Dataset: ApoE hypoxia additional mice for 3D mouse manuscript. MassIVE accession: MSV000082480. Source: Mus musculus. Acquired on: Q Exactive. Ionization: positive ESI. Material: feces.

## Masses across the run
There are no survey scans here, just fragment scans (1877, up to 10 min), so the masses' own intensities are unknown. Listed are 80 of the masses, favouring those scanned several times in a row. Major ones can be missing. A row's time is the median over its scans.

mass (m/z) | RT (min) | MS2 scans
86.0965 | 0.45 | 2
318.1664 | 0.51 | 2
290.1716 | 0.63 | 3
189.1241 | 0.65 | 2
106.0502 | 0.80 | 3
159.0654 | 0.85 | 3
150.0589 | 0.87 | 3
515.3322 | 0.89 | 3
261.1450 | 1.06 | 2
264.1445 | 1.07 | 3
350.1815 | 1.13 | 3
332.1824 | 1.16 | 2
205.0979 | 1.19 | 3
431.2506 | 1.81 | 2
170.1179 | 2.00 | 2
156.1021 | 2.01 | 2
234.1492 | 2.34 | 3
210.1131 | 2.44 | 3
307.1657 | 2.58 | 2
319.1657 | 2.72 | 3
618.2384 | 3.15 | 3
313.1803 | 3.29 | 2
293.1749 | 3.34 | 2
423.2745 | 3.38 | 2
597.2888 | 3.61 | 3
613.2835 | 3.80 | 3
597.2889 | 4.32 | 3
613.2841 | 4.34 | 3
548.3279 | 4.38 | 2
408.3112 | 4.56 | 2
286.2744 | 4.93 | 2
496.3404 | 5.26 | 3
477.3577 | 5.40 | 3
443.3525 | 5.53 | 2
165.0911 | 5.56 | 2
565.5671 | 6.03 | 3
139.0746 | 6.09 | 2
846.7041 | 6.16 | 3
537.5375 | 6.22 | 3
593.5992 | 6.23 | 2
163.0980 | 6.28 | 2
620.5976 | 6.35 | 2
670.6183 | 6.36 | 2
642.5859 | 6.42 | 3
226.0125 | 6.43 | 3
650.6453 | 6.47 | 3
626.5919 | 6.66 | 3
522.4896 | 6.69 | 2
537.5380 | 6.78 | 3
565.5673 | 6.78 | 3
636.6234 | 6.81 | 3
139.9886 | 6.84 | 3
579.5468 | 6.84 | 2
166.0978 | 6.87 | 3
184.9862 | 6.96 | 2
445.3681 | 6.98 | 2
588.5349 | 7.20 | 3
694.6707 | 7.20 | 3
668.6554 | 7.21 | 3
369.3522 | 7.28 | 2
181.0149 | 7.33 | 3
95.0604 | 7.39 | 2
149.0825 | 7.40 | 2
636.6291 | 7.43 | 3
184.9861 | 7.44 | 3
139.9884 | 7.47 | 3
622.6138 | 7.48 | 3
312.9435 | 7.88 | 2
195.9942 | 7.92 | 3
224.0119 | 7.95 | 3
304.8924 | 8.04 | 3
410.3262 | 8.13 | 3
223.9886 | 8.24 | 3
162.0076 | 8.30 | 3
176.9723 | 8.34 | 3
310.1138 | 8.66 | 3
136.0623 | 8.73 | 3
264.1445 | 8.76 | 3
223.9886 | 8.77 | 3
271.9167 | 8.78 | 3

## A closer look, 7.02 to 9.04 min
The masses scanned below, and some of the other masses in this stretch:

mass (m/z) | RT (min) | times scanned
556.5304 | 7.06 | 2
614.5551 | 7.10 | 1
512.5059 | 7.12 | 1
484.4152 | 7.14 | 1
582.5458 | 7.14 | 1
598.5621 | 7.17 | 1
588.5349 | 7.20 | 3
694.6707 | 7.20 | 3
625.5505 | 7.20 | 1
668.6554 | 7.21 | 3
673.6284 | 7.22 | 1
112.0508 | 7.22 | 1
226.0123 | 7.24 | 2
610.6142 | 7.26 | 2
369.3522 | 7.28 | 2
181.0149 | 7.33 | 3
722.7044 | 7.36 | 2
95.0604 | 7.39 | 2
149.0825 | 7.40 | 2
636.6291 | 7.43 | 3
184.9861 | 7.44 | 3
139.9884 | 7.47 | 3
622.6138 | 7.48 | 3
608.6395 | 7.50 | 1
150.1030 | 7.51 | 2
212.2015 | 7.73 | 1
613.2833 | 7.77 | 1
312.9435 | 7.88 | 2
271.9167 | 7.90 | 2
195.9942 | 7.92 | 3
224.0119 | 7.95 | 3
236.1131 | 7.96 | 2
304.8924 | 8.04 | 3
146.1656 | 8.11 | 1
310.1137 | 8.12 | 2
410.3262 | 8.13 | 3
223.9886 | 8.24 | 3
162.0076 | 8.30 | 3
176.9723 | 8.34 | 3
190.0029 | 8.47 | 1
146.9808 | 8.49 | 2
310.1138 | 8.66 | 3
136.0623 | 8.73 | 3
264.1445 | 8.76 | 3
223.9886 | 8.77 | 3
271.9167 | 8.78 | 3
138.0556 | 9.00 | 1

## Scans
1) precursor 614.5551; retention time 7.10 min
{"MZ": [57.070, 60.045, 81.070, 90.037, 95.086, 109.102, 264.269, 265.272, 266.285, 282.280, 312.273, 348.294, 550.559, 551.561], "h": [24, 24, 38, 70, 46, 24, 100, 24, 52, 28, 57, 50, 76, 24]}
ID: Tentative composition C37H76NO3S+. (p = 0.65).
Assigned peaks: 57.070: C4H9+; 60.045: C2H6NO+; 81.070: C6H9+; 90.037: C3H8NS+; 95.086: C7H11+; 109.102: C8H13+; 264.269: C18H34N+; 266.285: C18H36N+; 282.280: C18H36NO+; 312.273: C19H38NS+; 348.294: C19H42NO2S+; 550.559: C36H72NO2+ (loss of CH4OS)

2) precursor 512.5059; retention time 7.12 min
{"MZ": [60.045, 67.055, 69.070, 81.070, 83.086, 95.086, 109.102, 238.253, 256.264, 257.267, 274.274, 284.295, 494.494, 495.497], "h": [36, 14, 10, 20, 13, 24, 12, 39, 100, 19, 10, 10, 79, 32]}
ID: A weak lead: Cer 32:0;O2, C32H65NO3, [M+H]+. (p = 0.51).
Assigned peaks: 60.045: C2H6NO+; 67.055: C5H7+; 69.070: C5H9+; 81.070: C6H9+; 83.086: C6H11+; 95.086: C7H11+; 109.102: C8H13+; 238.253: C16H32N+; 256.264: C16H34NO+; 274.274: C16H36NO2+; 284.295: C18H38NO+; 494.494: C32H64NO2+ (loss of H2O)

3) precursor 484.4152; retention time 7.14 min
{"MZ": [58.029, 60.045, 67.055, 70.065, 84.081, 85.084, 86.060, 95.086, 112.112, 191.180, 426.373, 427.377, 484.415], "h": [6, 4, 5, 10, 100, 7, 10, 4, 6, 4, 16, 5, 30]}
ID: [M+H]+ of C32H53NO2; best candidate, uncertain: CC(=O)OC1CCC2(C)C3=C(CCC2C1(C)C)C1(C)CCC(C(C)CCC2NC2(C)C)C1(C)CC3. (p = 0.55).
Assigned peaks: 58.029: C2H4NO+; 60.045: C2H6NO+; 67.055: C5H7+; 70.065: C4H8N+; 84.081: C5H10N+; 86.060: C4H8NO+; 95.086: C7H11+; 112.112: C7H14N+; 191.180: C14H23+; 426.373: C29H48NO+ (loss of C3H6O); 484.415: C32H54NO2+ (precursor)
Candidates for C32H53NO2 [M+H]+, with the chance of each: CC(=O)OC1CCC2(C)C3=C(CCC2C1(C)C)C1(C)CCC(C(C)CCC2NC2(C)C)C1(C)CC3, p=0.55; other, p=0.45

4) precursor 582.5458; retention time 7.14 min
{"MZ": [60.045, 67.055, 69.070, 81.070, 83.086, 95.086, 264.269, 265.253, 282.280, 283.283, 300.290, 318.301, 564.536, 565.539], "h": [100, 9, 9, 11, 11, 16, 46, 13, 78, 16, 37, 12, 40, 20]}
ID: A weak lead: Cer 36:1;O3, C36H71NO4, [M+H]+. (p = 0.63).
Assigned peaks: 60.045: C2H6NO+; 67.055: C5H7+; 69.070: C5H9+; 81.070: C6H9+; 83.086: C6H11+; 95.086: C7H11+; 264.269: C18H34N+; 265.253: C18H33O+; 282.280: C18H36NO+; 300.290: C18H38NO2+; 318.301: C18H40NO3+; 564.536: C36H70NO3+ (loss of H2O)

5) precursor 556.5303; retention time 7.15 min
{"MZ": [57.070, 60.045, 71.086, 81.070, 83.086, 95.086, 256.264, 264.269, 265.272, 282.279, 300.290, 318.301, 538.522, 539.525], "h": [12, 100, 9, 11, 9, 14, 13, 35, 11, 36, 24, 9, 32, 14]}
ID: Likely the lipid Cer 34:0;O3 (C34H69NO4, [M+H]+). (p = 0.71).
Assigned peaks: 57.070: C4H9+; 60.045: C2H6NO+; 71.086: C5H11+; 81.070: C6H9+; 83.086: C6H11+; 95.086: C7H11+; 256.264: C16H34NO+; 264.269: C18H34N+; 282.279: C18H36NO+; 300.290: C18H38NO2+; 318.301: C18H40NO3+; 538.522: C34H68NO3+ (loss of H2O)

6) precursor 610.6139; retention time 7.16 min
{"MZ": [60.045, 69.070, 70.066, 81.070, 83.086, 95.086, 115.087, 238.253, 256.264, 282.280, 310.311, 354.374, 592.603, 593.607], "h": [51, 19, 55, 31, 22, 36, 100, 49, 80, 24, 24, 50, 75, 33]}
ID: The ion is C39H80NO3+. (p = 0.95).
Assigned peaks: 60.045: C2H6NO+; 69.070: C5H9+; 70.066: C4H8N+; 81.070: C6H9+; 83.086: C6H11+; 95.086: C7H11+; 238.253: C16H32N+; 256.264: C16H34NO+; 282.280: C18H36NO+; 310.311: C20H40NO+; 354.374: C23H48NO+; 592.603: C39H78NO2+ (loss of H2O)

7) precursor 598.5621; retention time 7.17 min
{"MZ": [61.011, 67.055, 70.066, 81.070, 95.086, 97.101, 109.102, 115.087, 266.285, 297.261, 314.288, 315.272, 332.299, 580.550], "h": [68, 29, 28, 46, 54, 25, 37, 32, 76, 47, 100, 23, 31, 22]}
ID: Tentative composition C37H76NO2S+. (p = 0.62).
Assigned peaks: 61.011: C2H5S+; 67.055: C5H7+; 70.066: C4H8N+; 81.070: C6H9+; 95.086: C7H11+; 97.101: C7H13+; 109.102: C8H13+; 266.285: C18H36N+; 297.261: C19H37S+; 314.288: C19H40NS+; 315.272: C19H39OS+; 332.299: C19H42NOS+; 580.550: C37H74NOS+ (loss of H2O)

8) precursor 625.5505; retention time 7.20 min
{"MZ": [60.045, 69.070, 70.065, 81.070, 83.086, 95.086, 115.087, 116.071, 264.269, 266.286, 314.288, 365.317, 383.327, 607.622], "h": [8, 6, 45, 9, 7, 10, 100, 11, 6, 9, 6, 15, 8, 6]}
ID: [M+H]+ of C37H72N2O5; a weak lead is CCCCCCCCCCCCCCCCCC(=O)OC(CCCCCC)CCCCCCC(=O)NC(CCCN)C(=O)O or something close to it. (p = 0.52). Class: Carboxylic acids and derivatives.
Assigned peaks: 60.045: C2H6NO+; 69.070: C5H9+; 70.065: C4H8N+; 81.070: C6H9+; 83.086: C6H11+; 95.086: C7H11+; 115.087: C5H11N2O+; 116.071: C5H10NO2+; 264.269: C18H34N+; 266.286: C18H36N+; 365.317: C22H41N2O2+; 383.327: C22H43N2O3+

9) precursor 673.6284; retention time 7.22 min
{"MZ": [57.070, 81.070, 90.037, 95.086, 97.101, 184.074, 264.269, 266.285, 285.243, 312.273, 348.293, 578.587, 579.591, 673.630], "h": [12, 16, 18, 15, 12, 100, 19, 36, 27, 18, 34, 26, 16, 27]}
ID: Low-mass fragments fit 97.101 C7H13+, 95.086 C7H11+, 81.070 C6H9+, 57.070 C4H9+. Formula: undetermined. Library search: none.

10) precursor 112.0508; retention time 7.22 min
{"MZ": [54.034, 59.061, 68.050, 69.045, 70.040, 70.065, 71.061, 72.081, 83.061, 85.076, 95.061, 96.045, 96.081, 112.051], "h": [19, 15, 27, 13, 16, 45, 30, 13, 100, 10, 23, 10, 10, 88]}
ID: Ion C4H6N3O+, likely [M+H]+ of C4H5N3O; structure open.

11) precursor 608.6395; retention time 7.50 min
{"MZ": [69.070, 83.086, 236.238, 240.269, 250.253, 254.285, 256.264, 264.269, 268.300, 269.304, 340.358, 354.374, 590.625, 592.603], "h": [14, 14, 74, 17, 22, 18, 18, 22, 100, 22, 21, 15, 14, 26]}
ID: Low-mass fragments fit 83.086 C6H11+, 69.070 C5H9+. Formula: undetermined. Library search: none.

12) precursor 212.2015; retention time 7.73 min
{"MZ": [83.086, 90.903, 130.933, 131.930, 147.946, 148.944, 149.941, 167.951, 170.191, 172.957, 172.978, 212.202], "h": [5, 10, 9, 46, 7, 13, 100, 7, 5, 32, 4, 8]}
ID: Tentative composition C13H26NO+. Much of the strong signal is not assigned to this ion.

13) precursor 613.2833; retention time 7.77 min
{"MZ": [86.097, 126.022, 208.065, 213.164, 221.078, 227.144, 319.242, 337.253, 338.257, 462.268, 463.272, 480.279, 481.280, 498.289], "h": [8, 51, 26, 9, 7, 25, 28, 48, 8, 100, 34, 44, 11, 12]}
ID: The ion is C26H49N2O10S2+. (p = 0.99).
Assigned peaks: 86.097: C5H12N+; 126.022: C2H8NO3S+; 208.065: C7H14NO4S+; 213.164: C16H21+; 227.144: C16H19O+

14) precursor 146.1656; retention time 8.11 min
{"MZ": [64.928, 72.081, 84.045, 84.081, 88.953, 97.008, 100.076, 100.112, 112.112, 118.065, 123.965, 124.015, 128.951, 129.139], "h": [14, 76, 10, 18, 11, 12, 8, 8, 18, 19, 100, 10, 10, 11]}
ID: [M+H]+ of C7H19N3; best candidate, uncertain: spermidine, NCCCCNCCCN. Much of the strong signal is not assigned to this ion.

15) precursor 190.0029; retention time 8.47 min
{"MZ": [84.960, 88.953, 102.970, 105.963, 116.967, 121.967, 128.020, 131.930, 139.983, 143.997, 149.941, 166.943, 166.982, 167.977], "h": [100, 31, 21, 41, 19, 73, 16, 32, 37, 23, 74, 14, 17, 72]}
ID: Reads as inorganic or metal-containing ion. (p = 0.80)

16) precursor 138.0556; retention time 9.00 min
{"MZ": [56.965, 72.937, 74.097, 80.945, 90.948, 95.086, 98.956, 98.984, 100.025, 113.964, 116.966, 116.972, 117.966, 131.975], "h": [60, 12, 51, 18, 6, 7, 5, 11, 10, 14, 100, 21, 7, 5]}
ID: Tentative composition C7H8NO2+. Possibly formed in the source. Much of the strong signal is not assigned to this ion.

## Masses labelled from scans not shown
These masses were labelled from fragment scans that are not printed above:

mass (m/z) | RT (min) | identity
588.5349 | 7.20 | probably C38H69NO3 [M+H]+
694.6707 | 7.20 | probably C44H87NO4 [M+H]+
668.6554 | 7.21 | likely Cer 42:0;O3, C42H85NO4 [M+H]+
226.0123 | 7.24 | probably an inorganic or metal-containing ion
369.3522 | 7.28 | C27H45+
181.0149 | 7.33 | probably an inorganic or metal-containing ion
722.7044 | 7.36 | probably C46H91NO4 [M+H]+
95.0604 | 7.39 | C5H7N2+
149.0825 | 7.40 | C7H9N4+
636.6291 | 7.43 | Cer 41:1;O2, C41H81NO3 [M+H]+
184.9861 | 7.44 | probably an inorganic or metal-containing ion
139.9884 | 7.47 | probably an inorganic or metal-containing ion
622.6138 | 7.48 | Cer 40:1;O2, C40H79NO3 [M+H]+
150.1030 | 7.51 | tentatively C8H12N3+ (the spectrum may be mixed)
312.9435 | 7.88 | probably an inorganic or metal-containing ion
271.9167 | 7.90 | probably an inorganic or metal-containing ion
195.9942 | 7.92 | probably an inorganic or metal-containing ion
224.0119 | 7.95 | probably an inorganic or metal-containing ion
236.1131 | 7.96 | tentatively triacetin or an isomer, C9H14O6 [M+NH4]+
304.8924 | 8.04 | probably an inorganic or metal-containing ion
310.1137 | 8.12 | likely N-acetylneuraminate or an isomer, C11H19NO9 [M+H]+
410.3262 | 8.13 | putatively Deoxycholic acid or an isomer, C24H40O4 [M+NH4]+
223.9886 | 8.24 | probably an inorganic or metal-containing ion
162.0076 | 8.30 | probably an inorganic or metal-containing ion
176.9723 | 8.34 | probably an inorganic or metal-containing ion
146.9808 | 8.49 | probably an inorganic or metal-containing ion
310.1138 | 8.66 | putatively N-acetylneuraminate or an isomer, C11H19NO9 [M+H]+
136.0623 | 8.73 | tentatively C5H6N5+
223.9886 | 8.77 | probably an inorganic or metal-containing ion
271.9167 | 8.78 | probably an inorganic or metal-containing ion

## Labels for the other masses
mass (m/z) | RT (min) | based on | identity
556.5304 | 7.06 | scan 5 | likely Cer 34:0;O3, C34H69NO4 [M+H]+
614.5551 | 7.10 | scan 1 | tentatively C37H76NO3S+
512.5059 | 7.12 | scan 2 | tentatively Cer 32:0;O2, C32H65NO3 [M+H]+
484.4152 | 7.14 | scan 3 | tentatively CC(=O)OC1CCC2(C)C3=C(CCC2C1(C)C)C1(C)CCC(C(C)CCC2NC2(C)C)C1(C)CC3, C32H53NO2 [M+H]+
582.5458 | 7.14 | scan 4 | tentatively Cer 36:1;O3, C36H71NO4 [M+H]+
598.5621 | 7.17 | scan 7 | tentatively C37H76NO2S+
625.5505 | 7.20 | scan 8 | tentatively CCCCCCCCCCCCCCCCCC(=O)OC(CCCCCC)CCCCCCC(=O)NC(CCCN)C(=O)O or an isomer, C37H72N2O5 [M+H]+
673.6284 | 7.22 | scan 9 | unknown
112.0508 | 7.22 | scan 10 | probably C4H5N3O [M+H]+
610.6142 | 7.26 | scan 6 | C39H80NO3+
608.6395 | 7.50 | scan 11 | unknown
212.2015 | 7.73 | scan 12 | tentatively C13H26NO+ (the spectrum may be mixed)
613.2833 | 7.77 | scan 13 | C26H49N2O10S2+
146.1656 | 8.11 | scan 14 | tentatively spermidine, C7H19N3 [M+H]+ (the spectrum may be mixed)
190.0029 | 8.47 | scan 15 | probably an inorganic or metal-containing ion
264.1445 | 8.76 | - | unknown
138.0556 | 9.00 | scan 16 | tentatively C7H8NO2+ (the spectrum may be mixed)